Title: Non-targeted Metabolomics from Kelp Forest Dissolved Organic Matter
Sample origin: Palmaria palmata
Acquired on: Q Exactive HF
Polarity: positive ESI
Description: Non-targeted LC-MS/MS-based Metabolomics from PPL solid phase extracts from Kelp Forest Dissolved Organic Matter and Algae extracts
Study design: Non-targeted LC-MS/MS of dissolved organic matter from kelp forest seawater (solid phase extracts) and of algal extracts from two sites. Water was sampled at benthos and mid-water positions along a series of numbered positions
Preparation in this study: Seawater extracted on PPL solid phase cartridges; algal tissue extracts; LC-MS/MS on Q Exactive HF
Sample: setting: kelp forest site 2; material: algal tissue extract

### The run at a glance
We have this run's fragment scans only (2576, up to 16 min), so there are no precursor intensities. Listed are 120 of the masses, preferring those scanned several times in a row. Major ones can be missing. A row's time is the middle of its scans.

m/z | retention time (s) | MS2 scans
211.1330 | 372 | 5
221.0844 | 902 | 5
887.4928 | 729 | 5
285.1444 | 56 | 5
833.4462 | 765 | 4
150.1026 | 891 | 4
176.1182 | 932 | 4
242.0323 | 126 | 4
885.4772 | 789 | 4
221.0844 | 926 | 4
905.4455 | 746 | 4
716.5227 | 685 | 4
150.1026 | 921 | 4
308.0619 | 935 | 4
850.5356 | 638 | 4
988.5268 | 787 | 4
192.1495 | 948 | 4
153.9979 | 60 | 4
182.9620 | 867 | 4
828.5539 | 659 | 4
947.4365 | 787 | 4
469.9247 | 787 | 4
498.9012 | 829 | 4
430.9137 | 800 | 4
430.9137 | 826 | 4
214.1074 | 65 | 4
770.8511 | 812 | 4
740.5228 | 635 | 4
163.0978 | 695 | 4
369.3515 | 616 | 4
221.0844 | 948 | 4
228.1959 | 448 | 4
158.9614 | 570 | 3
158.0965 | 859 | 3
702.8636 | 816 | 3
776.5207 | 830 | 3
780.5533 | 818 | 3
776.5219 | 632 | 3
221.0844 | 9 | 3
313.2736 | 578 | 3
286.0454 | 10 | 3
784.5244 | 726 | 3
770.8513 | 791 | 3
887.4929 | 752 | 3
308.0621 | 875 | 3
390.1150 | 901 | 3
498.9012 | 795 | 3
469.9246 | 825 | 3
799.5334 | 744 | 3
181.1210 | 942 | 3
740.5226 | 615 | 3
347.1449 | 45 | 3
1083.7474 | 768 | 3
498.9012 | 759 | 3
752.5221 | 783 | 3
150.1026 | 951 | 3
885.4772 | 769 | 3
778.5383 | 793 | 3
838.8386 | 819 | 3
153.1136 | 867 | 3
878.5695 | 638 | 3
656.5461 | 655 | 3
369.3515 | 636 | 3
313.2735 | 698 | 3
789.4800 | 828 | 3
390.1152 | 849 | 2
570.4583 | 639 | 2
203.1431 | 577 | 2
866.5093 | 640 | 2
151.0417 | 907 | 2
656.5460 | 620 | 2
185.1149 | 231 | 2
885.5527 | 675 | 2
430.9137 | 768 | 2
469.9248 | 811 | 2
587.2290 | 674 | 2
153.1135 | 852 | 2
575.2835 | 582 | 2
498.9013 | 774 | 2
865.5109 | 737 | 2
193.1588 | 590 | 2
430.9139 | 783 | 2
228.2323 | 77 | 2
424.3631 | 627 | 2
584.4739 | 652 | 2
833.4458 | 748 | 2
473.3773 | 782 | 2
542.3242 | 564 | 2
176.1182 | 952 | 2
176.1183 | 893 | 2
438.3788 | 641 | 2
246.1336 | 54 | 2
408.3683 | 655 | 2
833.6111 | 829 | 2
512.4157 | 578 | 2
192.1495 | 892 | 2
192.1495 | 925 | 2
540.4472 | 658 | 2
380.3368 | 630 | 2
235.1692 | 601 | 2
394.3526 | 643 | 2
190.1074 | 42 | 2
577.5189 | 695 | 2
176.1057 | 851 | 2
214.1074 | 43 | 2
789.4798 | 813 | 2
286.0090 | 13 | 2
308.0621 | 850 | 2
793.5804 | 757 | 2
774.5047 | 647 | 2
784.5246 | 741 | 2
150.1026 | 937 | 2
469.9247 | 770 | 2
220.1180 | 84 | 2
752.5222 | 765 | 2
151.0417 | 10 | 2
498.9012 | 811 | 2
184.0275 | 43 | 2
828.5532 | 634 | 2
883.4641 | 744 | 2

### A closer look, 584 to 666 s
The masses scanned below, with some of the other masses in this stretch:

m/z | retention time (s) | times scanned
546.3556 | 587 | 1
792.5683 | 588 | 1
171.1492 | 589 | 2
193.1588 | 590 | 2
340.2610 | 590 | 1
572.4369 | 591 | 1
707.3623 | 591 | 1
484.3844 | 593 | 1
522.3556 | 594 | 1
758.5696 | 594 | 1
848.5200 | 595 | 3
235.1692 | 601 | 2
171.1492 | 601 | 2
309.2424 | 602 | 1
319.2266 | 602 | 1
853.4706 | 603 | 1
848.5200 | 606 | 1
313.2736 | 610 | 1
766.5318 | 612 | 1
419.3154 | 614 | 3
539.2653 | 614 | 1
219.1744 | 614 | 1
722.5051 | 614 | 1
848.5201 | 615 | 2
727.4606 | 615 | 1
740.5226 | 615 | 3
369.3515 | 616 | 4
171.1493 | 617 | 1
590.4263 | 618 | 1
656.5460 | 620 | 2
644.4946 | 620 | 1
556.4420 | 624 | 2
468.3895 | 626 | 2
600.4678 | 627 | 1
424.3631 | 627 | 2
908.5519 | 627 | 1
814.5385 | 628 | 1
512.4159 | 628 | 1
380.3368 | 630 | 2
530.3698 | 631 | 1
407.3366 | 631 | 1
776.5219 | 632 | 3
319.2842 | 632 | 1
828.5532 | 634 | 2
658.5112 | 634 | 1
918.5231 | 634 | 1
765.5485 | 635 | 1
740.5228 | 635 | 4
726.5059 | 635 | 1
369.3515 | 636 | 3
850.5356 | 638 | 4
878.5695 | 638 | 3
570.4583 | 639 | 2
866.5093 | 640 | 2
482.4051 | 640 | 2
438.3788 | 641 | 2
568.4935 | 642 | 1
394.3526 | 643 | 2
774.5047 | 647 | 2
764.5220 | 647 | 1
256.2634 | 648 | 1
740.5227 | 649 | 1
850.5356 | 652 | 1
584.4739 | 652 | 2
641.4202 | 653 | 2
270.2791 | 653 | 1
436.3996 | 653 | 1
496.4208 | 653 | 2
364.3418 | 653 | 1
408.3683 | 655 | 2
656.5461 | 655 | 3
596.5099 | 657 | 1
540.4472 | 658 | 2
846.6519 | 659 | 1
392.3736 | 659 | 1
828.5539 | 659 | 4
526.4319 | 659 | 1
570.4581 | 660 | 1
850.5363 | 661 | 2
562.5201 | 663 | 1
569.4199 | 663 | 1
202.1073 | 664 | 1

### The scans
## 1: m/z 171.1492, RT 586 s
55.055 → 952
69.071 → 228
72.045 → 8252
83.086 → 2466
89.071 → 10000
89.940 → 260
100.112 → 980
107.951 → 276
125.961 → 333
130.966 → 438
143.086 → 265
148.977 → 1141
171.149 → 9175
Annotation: Likely formula C9H18N2O ([M+H]+, ion C9H19N2O+).
Fragment ions: 171.149: C9H19N2O+ (precursor) | 100.112: C6H14N+ | 89.071: C3H9N2O+ | 83.086: C6H11+ | 72.045: C3H6NO+ | 55.055: C4H7+
Chance of each structure for C9H18N2O [M+H]+: 3-Cyclohexyl-1,1-dimethylurea, CN(C)C(=O)NC1CCCCC1, p=0.14 | not listed, p=0.86

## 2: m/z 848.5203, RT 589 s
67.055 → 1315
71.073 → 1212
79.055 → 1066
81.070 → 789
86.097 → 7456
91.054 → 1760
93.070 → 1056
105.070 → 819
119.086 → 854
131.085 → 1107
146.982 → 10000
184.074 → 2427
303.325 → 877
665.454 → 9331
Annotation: Likely formula C48H76NO8P ([M+Na]+, ion C48H76NNaO8P+).
Fragment ions: 146.982: C2H5NaO4P+ | 131.085: C10H11+ | 119.086: C9H11+ | 105.070: C8H9+ | 93.070: C7H9+ | 91.054: C7H7+ | 86.097: C5H12N+ | 81.070: C6H9+ | 79.055: C6H7+ | 67.055: C5H7+

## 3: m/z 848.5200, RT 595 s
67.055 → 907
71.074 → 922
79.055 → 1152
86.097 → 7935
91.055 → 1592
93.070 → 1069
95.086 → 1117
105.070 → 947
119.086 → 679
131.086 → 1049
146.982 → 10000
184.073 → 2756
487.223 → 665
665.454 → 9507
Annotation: Likely formula C48H76NO8P ([M+Na]+, ion C48H76NNaO8P+).
Fragment ions: 487.223: C25H37NaO6P+ | 146.982: C2H5NaO4P+ | 131.086: C10H11+ | 119.086: C9H11+ | 105.070: C8H9+ | 95.086: C7H11+ | 93.070: C7H9+ | 91.055: C7H7+ | 86.097: C5H12N+ | 79.055: C6H7+ | 67.055: C5H7+

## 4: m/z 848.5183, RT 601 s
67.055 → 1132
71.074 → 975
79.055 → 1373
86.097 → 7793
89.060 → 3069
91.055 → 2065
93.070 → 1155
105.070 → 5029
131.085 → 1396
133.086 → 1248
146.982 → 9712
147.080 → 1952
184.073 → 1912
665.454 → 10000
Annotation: Likely formula C48H76NO8P ([M+Na]+, ion C48H76NNaO8P+). Class: Glycerophospholipids.
Fragment ions: 147.080: C10H11O+ | 146.982: C2H5NaO4P+ | 131.085: C10H11+ | 105.070: C8H9+ | 93.070: C7H9+ | 91.055: C7H7+ | 86.097: C5H12N+ | 79.055: C6H7+ | 67.055: C5H7+

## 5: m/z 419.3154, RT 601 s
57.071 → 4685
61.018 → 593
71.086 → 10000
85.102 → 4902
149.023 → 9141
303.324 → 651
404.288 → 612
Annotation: Likely formula C26H42O4 ([M+H]+, ion C26H43O4+).
Fragment ions: 149.023: C8H5O3+ | 85.102: C6H13+ | 71.086: C5H11+ | 57.071: C4H9+

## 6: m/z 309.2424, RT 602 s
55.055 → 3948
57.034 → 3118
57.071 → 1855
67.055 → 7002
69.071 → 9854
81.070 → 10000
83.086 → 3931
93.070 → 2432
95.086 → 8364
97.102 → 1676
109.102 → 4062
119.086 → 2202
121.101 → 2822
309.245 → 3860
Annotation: Tentatively the lipid MG 16:2 (C19H34O4, [M+H-H2O]+).
Fragment ions: 309.245: C19H33O3+ (precursor) | 121.101: C9H13+ | 119.086: C9H11+ | 109.102: C8H13+ | 97.102: C7H13+ | 95.086: C7H11+ | 93.070: C7H9+ | 83.086: C6H11+ | 81.070: C6H9+ | 69.071: C5H9+ | 67.055: C5H7+ | 57.071: C4H9+ | 57.034: C3H5O+ | 55.055: C4H7+

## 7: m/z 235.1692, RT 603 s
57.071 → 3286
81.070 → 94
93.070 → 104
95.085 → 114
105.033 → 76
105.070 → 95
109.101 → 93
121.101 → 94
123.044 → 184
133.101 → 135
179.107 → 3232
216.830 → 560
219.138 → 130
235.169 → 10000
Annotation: Likely 3,5-Ditert-butyl-4-hydroxybenzaldehyde, CC(C)(C)c1cc(C=O)cc(C(C)(C)C)c1O (C15H22O2, [M+H]+).
Fragment ions: 235.169: C15H23O2+ (precursor) | 179.107: C11H15O2+ (*c1cc(C=O)cc(C(C)(C)C)c1O) | 133.101: C10H13+ | 123.044: C7H7O2+ | 57.071: C4H9+ (*C(C)(C)C)
Chance of each structure for C15H22O2 [M+H]+: 3,5-Ditert-butyl-4-hydroxybenzaldehyde, CC(C)(C)c1cc(C=O)cc(C(C)(C)C)c1O, p=0.87 | 3,5-Di-tert-butylsalicylaldehyde, CC(C)(C)c1cc(C=O)c(O)c(C(C)(C)C)c1, p=0.06 | not listed, p=0.07

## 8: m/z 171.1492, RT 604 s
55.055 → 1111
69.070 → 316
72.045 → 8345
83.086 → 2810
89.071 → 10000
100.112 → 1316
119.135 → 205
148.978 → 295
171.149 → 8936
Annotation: Likely formula C9H18N2O ([M+H]+, ion C9H19N2O+).
Fragment ions: 171.149: C9H19N2O+ (precursor) | 100.112: C6H14N+ | 89.071: C3H9N2O+ | 83.086: C6H11+ | 72.045: C3H6NO+ | 55.055: C4H7+
Chance of each structure for C9H18N2O [M+H]+: 3-Cyclohexyl-1,1-dimethylurea, CN(C)C(=O)NC1CCCCC1, p=0.14 | not listed, p=0.86

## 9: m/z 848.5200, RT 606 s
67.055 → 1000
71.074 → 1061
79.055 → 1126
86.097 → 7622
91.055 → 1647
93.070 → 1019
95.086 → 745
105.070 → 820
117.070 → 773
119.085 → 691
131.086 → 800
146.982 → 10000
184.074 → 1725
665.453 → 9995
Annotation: Likely formula C48H76NO8P ([M+Na]+, ion C48H76NNaO8P+).
Fragment ions: 665.453: C36H67NaO7P+ | 146.982: C2H5NaO4P+ | 131.086: C10H11+ | 119.085: C9H11+ | 117.070: C9H9+ | 105.070: C8H9+ | 95.086: C7H11+ | 93.070: C7H9+ | 91.055: C7H7+ | 86.097: C5H12N+ | 79.055: C6H7+ | 67.055: C5H7+

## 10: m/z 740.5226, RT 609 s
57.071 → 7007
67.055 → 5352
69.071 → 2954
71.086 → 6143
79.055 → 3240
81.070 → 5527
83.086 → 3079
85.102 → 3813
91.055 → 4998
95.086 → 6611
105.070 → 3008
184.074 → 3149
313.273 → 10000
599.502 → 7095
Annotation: Ion formula C41H75NO8P+; adduct and structure open. Class: Glycerophospholipids.
Fragment ions: 184.074: C5H15NO4P+ | 105.070: C8H9+ | 95.086: C7H11+ | 91.055: C7H7+ | 85.102: C6H13+ | 83.086: C6H11+ | 81.070: C6H9+ | 79.055: C6H7+ | 71.086: C5H11+ | 69.071: C5H9+ | 67.055: C5H7+ | 57.071: C4H9+

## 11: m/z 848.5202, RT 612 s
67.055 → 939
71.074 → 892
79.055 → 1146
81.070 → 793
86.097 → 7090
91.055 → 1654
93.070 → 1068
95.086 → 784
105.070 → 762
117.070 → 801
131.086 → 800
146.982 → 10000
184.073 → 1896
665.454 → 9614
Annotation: Likely formula C48H76NO8P ([M+Na]+, ion C48H76NNaO8P+).
Fragment ions: 146.982: C2H5NaO4P+ | 131.086: C10H11+ | 117.070: C9H9+ | 105.070: C8H9+ | 95.086: C7H11+ | 93.070: C7H9+ | 91.055: C7H7+ | 86.097: C5H12N+ | 81.070: C6H9+ | 79.055: C6H7+ | 67.055: C5H7+

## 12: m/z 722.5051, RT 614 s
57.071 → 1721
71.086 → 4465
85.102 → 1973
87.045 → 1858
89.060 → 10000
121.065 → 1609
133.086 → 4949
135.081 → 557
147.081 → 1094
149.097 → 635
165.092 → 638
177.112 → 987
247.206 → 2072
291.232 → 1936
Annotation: [M+NH4]+ of C37H68O12; a weak lead is CCCCCCCCCc1ccc(OCCOCCOCCOCCOCCOCCOCCOCCOCCOCCOCCO)cc1 or something close to it.
Fragment ions: 291.232: C19H31O2+ | 247.206: C17H27O+ | 177.112: C8H17O4+ | 165.092: C10H13O2+ | 149.097: C10H13O+ | 147.081: C10H11O+ | 135.081: C9H11O+ | 133.086: C6H13O3+ | 121.065: C8H9O+ | 89.060: C4H9O2+ | 87.045: C4H7O2+ | 85.102: C6H13+ | 71.086: C5H11+ | 57.071: C4H9+
Chance of each structure for C37H68O12 [M+NH4]+: CCCCCCCCCc1ccc(OCCOCCOCCOCCOCCOCCOCCOCCOCCOCCOCCO)cc1, p=0.37 | CCCCCCC(C)(C)c1ccc(OCCOCCOCCOCCOCCOCCOCCOCCOCCOCCOCCO)cc1, p=0.11 | CCC(C)CCC(CC)c1ccc(OCCOCCOCCOCCOCCOCCOCCOCCOCCOCCOCCO)cc1, p=0.06 | not listed, p=0.46

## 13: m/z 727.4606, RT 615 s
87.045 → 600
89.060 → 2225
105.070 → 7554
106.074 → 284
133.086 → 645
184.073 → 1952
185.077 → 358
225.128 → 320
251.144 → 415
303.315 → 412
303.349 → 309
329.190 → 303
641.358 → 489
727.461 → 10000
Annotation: Comes out with scan 12, and the two masses fit one molecule, C37H68O12, as [M+NH4]+ there and [M+Na]+ here. [M+Na]+ of C37H68O12; a weak lead is CCCCCCCCCc1ccc(OCCOCCOCCOCCOCCOCCOCCOCCOCCOCCOCCO)cc1 or something close to it. Class: Phenol ethers. Another ion of the same compound would help confirm this.
Fragment ions: 727.461: C37H68NaO12+ (precursor) | 251.144: C18H19O+ | 225.128: C16H17O+ | 133.086: C6H13O3+ | 105.070: C8H9+ | 89.060: C4H9O2+ | 87.045: C4H7O2+

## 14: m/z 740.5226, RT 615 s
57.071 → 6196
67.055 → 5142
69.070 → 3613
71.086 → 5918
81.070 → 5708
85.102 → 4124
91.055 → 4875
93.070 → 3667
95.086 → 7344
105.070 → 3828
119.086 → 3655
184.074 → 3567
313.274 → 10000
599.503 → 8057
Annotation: Ion formula C41H75NO8P+; adduct and structure open.
Fragment ions: 184.074: C5H15NO4P+ | 119.086: C9H11+ | 105.070: C8H9+ | 95.086: C7H11+ | 93.070: C7H9+ | 91.055: C7H7+ | 85.102: C6H13+ | 81.070: C6H9+ | 71.086: C5H11+ | 69.070: C5H9+ | 67.055: C5H7+ | 57.071: C4H9+

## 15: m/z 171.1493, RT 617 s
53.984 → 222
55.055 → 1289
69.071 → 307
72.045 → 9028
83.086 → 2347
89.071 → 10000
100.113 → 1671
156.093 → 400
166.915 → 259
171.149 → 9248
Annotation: Likely formula C9H18N2O ([M+H]+, ion C9H19N2O+).
Fragment ions: 171.149: C9H19N2O+ (precursor) | 100.113: C6H14N+ | 89.071: C3H9N2O+ | 83.086: C6H11+ | 72.045: C3H6NO+ | 55.055: C4H7+
Chance of each structure for C9H18N2O [M+H]+: 3-Cyclohexyl-1,1-dimethylurea, CN(C)C(=O)NC1CCCCC1, p=0.14 | not listed, p=0.86

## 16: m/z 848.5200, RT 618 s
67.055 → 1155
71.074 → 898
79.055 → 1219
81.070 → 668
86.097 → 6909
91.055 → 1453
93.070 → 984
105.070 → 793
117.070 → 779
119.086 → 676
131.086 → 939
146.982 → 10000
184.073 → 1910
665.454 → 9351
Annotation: Likely formula C48H76NO8P ([M+Na]+, ion C48H76NNaO8P+).
Fragment ions: 146.982: C2H5NaO4P+ | 131.086: C10H11+ | 119.086: C9H11+ | 117.070: C9H9+ | 105.070: C8H9+ | 93.070: C7H9+ | 91.055: C7H7+ | 86.097: C5H12N+ | 81.070: C6H9+ | 79.055: C6H7+ | 67.055: C5H7+

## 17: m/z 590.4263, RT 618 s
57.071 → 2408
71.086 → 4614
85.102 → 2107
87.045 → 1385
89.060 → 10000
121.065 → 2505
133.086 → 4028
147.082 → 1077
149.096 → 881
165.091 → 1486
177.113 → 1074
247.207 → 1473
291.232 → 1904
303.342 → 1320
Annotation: [M+NH4]+ of C31H56O9; a weak lead is CCCCCCCCCc1ccc(OCCOCCOCCOCCOCCOCCOCCOCCO)cc1 or something close to it.
Fragment ions: 291.232: C19H31O2+ | 247.207: C17H27O+ | 165.091: C10H13O2+ | 149.096: C10H13O+ | 121.065: C8H9O+ | 87.045: C4H7O2+ | 85.102: C6H13+ | 71.086: C5H11+ | 57.071: C4H9+
Chance of each structure for C31H56O9 [M+NH4]+: CCCCCCCCCc1ccc(OCCOCCOCCOCCOCCOCCOCCOCCO)cc1, p=0.42 | CCCCCCC(C)(C)c1ccc(OCCOCCOCCOCCOCCOCCOCCOCCO)cc1, p=0.07 | CCC(C)CCC(CC)c1ccc(OCCOCCOCCOCCOCCOCCOCCOCCO)cc1, p=0.03 | not listed, p=0.48

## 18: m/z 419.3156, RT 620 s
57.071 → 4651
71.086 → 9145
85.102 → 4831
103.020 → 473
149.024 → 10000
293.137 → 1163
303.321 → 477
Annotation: Likely formula C26H42O4 ([M+H]+, ion C26H43O4+).
Fragment ions: 149.024: C8H5O3+ | 85.102: C6H13+ | 71.086: C5H11+ | 57.071: C4H9+

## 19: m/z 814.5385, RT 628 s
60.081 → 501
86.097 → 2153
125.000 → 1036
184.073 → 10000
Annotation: Best ion formula, uncertain: C45H78NNaO8P+. Class: Glycerophospholipids.
Fragment ions: 86.097: C5H12N+ | 60.081: C3H10N+

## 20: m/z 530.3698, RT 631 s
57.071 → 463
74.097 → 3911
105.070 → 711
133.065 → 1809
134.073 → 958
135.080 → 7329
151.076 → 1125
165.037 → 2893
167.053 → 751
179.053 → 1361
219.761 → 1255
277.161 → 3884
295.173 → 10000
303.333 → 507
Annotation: Formula candidates: C29H56NO3S2+ 0.73. Top candidate: [M+H]+ of C29H55NO3S2. Assuming C29H56NO3S2+: peaks explained: 295.173 C17H27O2S+, 179.053 C10H11OS+, 167.053 C9H11OS+, 165.037 C9H9OS+, 151.076 C9H11O2+, 135.080 C9H11O+, 133.065 C9H9O+, 105.070 C8H9+, 74.097 C4H12N+, 57.071 C4H9+.

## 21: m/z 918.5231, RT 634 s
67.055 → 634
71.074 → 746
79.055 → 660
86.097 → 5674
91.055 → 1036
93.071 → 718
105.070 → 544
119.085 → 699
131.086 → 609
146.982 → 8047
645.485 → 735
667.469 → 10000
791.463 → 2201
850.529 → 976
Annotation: Small ions: 131.086 C10H11+, 105.070 C8H9+, 93.071 C7H9+, 91.055 C7H7+, 86.097 C5H12N+, 79.055 C6H7+, 67.055 C5H7+.

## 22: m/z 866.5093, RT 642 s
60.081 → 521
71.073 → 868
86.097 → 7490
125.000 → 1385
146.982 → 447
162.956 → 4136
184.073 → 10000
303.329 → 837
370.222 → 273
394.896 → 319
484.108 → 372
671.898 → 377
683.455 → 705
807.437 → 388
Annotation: Small ions: 86.097 C5H12N+, 60.081 C3H10N+.

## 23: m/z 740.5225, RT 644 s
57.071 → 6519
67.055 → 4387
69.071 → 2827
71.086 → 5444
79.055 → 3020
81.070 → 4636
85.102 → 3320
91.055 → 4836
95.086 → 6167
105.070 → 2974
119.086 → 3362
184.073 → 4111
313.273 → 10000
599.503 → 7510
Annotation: Ion formula C41H75NO8P+; adduct and structure open. Class: Glycerophospholipids.
Fragment ions: 599.503: C39H67O4+ | 184.073: C5H15NO4P+ | 119.086: C9H11+ | 105.070: C8H9+ | 95.086: C7H11+ | 91.055: C7H7+ | 85.102: C6H13+ | 81.070: C6H9+ | 79.055: C6H7+ | 71.086: C5H11+ | 69.071: C5H9+ | 67.055: C5H7+ | 57.071: C4H9+

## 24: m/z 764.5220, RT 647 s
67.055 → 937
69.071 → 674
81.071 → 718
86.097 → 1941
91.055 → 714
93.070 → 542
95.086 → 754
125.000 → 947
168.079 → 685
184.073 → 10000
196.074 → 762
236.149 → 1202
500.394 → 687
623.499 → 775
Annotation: Best ion formula, uncertain: C43H75NO8P+. Class: Glycerophospholipids.
Fragment ions: 236.149: C10H22NO5+ | 196.074: C6H15NO4P+ | 184.073: C5H15NO4P+ | 168.079: C5H15NO3P+ | 125.000: C2H6O4P+ | 95.086: C7H11+ | 93.070: C7H9+ | 91.055: C7H7+ | 86.097: C5H12N+ | 81.071: C6H9+ | 69.071: C5H9+ | 67.055: C5H7+

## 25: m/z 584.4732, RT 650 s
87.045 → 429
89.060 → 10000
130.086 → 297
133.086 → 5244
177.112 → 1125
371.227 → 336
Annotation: [M+NH4]+ of C30H62O9; a weak lead is CCCCCCCCCCCCCCOCCOCCOCCOCCOCCOCCOCCOCCO or something close to it.
Fragment ions: 177.112: C8H17O4+ | 133.086: C6H13O3+ | 89.060: C4H9O2+ | 87.045: C4H7O2+

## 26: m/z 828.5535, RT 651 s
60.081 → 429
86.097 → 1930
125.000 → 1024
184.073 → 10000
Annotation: Lipid: PC 40:9 (C48H78NO8P, [M+H]+). Sum composition; the individual chains are not resolved.
Fragment ions: 184.073: C5H15NO4P+ | 125.000: C2H6O4P+ | 86.097: C5H12N+ | 60.081: C3H10N+

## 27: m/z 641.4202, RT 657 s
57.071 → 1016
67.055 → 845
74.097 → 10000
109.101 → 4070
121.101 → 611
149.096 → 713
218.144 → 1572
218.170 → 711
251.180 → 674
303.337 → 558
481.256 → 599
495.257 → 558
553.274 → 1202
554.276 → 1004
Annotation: Best ion formula, uncertain: C42H57O5+. Some main peaks are unassigned, so the spectrum may be mixed.

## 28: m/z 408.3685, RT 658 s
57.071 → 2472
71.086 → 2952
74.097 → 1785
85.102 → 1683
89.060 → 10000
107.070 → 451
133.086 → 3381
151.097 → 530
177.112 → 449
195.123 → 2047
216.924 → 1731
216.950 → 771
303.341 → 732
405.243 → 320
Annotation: [M+NH4]+ of C22H46O5; a weak lead is 2-[2-[2-(2-tetradecoxyethoxy)ethoxy]ethoxy]ethanol, CCCCCCCCCCCCCCOCCOCCOCCOCCO or something close to it.
Fragment ions: 195.123: C8H19O5+ | 151.097: C6H15O4+ | 107.070: C4H11O3+ | 85.102: C6H13+ | 71.086: C5H11+ | 57.071: C4H9+

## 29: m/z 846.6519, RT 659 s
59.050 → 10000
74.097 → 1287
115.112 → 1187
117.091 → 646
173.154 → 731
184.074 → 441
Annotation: Small ions: 173.154 C10H21O2+, 117.091 C6H13O2+, 115.112 C7H15O+, 74.097 C4H12N+.

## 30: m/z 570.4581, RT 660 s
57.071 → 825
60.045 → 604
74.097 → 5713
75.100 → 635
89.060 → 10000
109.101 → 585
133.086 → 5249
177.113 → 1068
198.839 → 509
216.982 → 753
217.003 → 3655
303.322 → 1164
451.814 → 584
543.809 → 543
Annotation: Best ion formula, uncertain: C29H64NO9+. Class: Organooxygen compounds.
Fragment ions: 177.113: C8H17O4+ | 133.086: C6H13O3+ | 109.101: C8H13+ | 89.060: C4H9O2+ | 57.071: C4H9+

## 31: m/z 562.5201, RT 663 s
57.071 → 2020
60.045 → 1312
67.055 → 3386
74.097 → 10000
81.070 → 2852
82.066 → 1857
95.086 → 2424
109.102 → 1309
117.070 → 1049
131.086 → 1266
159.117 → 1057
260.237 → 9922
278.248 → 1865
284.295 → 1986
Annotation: Tentatively the lipid Cer 36:3;O2 (C36H67NO3, [M+H]+).
Fragment ions: 284.295: C18H38NO+ | 260.237: C18H30N+ | 159.117: C12H15+ | 131.086: C10H11+ | 117.070: C9H9+ | 109.102: C8H13+ | 95.086: C7H11+ | 82.066: C5H8N+ | 81.070: C6H9+ | 74.097: C4H12N+ | 67.055: C5H7+ | 60.045: C2H6NO+ | 57.071: C4H9+

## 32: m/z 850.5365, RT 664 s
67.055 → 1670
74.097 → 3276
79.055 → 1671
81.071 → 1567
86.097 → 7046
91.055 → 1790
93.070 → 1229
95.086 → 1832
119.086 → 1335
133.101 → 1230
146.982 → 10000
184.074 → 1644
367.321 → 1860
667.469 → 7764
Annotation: This mass peaks at the same time as that of scan 26, and together they fit one molecule, C48H78NO8P, as [M+H]+ there and [M+Na]+ here. So this ion is probably C48H78NNaO8P+.
Fragment ions: 667.469: C36H69NaO7P+ | 367.321: C23H43O3+ | 146.982: C2H5NaO4P+ | 133.101: C10H13+ | 119.086: C9H11+ | 95.086: C7H11+ | 93.070: C7H9+ | 91.055: C7H7+ | 86.097: C5H12N+ | 81.071: C6H9+ | 79.055: C6H7+ | 74.097: C4H12N+ | 67.055: C5H7+

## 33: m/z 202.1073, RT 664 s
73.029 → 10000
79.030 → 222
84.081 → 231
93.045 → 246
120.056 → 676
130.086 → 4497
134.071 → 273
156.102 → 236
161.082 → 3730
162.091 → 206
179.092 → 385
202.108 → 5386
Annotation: Best ion formula, uncertain: C9H16NO4+. The call may need more than this one scan.
Fragment ions: 202.108: C9H16NO4+ (precursor) | 161.082: C7H13O4+ | 130.086: C6H12NO2+ | 73.029: C3H5O2+

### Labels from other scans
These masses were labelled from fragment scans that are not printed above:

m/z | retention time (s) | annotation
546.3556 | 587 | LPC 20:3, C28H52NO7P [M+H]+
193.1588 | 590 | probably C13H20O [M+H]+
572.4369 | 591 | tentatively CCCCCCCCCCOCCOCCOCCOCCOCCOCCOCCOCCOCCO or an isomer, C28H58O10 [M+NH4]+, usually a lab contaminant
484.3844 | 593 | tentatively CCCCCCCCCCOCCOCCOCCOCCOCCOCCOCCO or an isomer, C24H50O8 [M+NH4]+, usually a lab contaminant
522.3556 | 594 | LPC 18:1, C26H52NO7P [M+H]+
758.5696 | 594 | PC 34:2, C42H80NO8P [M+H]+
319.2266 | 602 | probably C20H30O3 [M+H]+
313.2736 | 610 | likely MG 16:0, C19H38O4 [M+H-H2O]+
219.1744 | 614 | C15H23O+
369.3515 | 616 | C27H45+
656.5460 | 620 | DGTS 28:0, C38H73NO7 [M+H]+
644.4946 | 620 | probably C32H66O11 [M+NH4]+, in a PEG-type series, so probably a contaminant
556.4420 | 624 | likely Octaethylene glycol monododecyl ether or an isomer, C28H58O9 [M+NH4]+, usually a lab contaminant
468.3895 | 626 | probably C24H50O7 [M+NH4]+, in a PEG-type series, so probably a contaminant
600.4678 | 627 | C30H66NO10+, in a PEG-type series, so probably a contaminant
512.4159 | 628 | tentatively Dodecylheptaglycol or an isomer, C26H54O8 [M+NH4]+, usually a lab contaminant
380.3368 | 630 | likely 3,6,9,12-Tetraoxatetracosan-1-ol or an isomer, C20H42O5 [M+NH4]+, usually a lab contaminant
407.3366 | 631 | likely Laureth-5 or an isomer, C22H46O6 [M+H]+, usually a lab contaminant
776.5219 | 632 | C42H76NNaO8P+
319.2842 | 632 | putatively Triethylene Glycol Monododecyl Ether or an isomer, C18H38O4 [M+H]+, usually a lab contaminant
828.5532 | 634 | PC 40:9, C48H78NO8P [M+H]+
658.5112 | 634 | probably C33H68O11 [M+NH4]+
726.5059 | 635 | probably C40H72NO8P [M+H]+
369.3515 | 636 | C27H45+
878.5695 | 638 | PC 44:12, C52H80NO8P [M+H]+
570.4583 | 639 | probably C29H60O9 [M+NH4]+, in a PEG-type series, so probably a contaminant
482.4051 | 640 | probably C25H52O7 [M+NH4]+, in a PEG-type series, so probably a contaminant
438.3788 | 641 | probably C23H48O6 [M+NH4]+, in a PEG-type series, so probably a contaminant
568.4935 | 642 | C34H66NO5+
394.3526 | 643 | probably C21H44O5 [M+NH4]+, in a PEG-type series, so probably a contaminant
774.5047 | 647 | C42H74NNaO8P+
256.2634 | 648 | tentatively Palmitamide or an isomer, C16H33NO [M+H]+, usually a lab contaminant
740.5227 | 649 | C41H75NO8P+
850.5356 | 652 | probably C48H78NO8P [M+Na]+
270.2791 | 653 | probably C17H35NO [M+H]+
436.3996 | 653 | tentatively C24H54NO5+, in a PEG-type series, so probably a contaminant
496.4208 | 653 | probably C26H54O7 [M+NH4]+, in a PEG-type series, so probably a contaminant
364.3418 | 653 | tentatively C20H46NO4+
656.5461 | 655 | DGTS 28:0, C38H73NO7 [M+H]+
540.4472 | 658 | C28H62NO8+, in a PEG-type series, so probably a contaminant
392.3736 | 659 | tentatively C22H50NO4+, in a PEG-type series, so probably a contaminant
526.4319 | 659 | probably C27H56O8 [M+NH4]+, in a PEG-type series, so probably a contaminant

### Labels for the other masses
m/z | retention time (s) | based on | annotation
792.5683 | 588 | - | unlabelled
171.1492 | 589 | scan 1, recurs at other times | probably C9H18N2O [M+H]+ (perhaps background, or a peak's tail)
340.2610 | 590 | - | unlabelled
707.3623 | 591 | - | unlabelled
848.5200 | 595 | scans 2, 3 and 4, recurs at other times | probably C48H76NO8P [M+Na]+ (perhaps background, or a peak's tail)
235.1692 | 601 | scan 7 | likely 3,5-Ditert-butyl-4-hydroxybenzaldehyde, C15H22O2 [M+H]+, usually a lab contaminant
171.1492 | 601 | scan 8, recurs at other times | probably C9H18N2O [M+H]+ (perhaps background, or a peak's tail)
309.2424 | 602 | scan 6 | tentatively MG 16:2, C19H34O4 [M+H-H2O]+
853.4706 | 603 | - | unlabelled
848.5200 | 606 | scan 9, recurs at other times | probably C48H76NO8P [M+Na]+ (perhaps background, or a peak's tail)
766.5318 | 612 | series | likely a PEG-type polymer or detergent, in a series with steps of C2H4O
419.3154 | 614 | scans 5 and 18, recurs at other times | probably C26H42O4 [M+H]+ (perhaps background, or a peak's tail)
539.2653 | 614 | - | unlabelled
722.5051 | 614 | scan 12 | tentatively CCCCCCCCCc1ccc(OCCOCCOCCOCCOCCOCCOCCOCCOCCOCCOCCO)cc1 or an isomer, C37H68O12 [M+NH4]+, usually a lab contaminant
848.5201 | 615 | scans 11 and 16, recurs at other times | probably C48H76NO8P [M+Na]+ (perhaps background, or a peak's tail)
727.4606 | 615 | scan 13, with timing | probably [M+Na]+ of the molecule that gives 722.5051 (C37H68O12), usually a lab contaminant
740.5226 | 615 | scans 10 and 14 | C41H75NO8P+
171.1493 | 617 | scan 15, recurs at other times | probably C9H18N2O [M+H]+ (perhaps background, or a peak's tail)
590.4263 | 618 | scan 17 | tentatively CCCCCCCCCc1ccc(OCCOCCOCCOCCOCCOCCOCCOCCO)cc1 or an isomer, C31H56O9 [M+NH4]+, usually a lab contaminant
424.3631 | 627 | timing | probably [M+NH4]+ of the molecule that gives 407.3366 (likely Laureth-5 or an isomer), usually a lab contaminant
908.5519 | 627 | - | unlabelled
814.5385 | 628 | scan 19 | tentatively C45H78NNaO8P+
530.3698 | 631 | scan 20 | unlabelled
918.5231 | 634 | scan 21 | unlabelled
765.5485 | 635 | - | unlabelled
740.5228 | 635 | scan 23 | C41H75NO8P+
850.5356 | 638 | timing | probably [M+Na]+ of the molecule that gives 828.5532 (PC 40:9)
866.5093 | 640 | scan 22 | unlabelled
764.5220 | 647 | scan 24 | tentatively C43H75NO8P+
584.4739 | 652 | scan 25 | tentatively CCCCCCCCCCCCCCOCCOCCOCCOCCOCCOCCOCCOCCO or an isomer, C30H62O9 [M+NH4]+, usually a lab contaminant
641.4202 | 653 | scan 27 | tentatively C42H57O5+ (the spectrum may be mixed)
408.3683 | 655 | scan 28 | tentatively 2-[2-[2-(2-tetradecoxyethoxy)ethoxy]ethoxy]ethanol or an isomer, C22H46O5 [M+NH4]+, usually a lab contaminant
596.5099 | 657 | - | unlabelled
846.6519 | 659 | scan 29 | unlabelled
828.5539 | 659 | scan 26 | PC 40:9, C48H78NO8P [M+H]+
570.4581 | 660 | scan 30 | tentatively C29H64NO9+, in a PEG-type series, so probably a contaminant
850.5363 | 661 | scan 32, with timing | probably [M+Na]+ of the molecule that gives 828.5539 (PC 40:9)
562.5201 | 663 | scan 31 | tentatively Cer 36:3;O2, C36H67NO3 [M+H]+
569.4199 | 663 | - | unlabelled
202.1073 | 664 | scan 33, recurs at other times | tentatively C9H16NO4+ (perhaps background, or a peak's tail)

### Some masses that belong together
- At 614 s, 2 masses probably come from one molecule, tentatively CCCCCCCCCc1ccc(OCCOCCOCCOCCOCCOCCOCCOCCOCCOCCOCCO)cc1 or an isomer (C37H68O12), usually a lab contaminant: 722.5051 [M+NH4]+ and 727.4606 [M+Na]+.
- At 631 s, 2 masses probably come from one molecule, likely Laureth-5 or an isomer (C22H46O6), usually a lab contaminant: 407.3366 [M+H]+ and 424.3631 [M+NH4]+.
- At 634 s, 2 masses probably come from one molecule, PC 40:9 (C48H78NO8P): 828.5532 [M+H]+ and 850.5356 [M+Na]+.
- At 659 s, 2 masses probably come from one molecule, PC 40:9 (C48H78NO8P): 828.5539 [M+H]+ and 850.5363 [M+Na]+.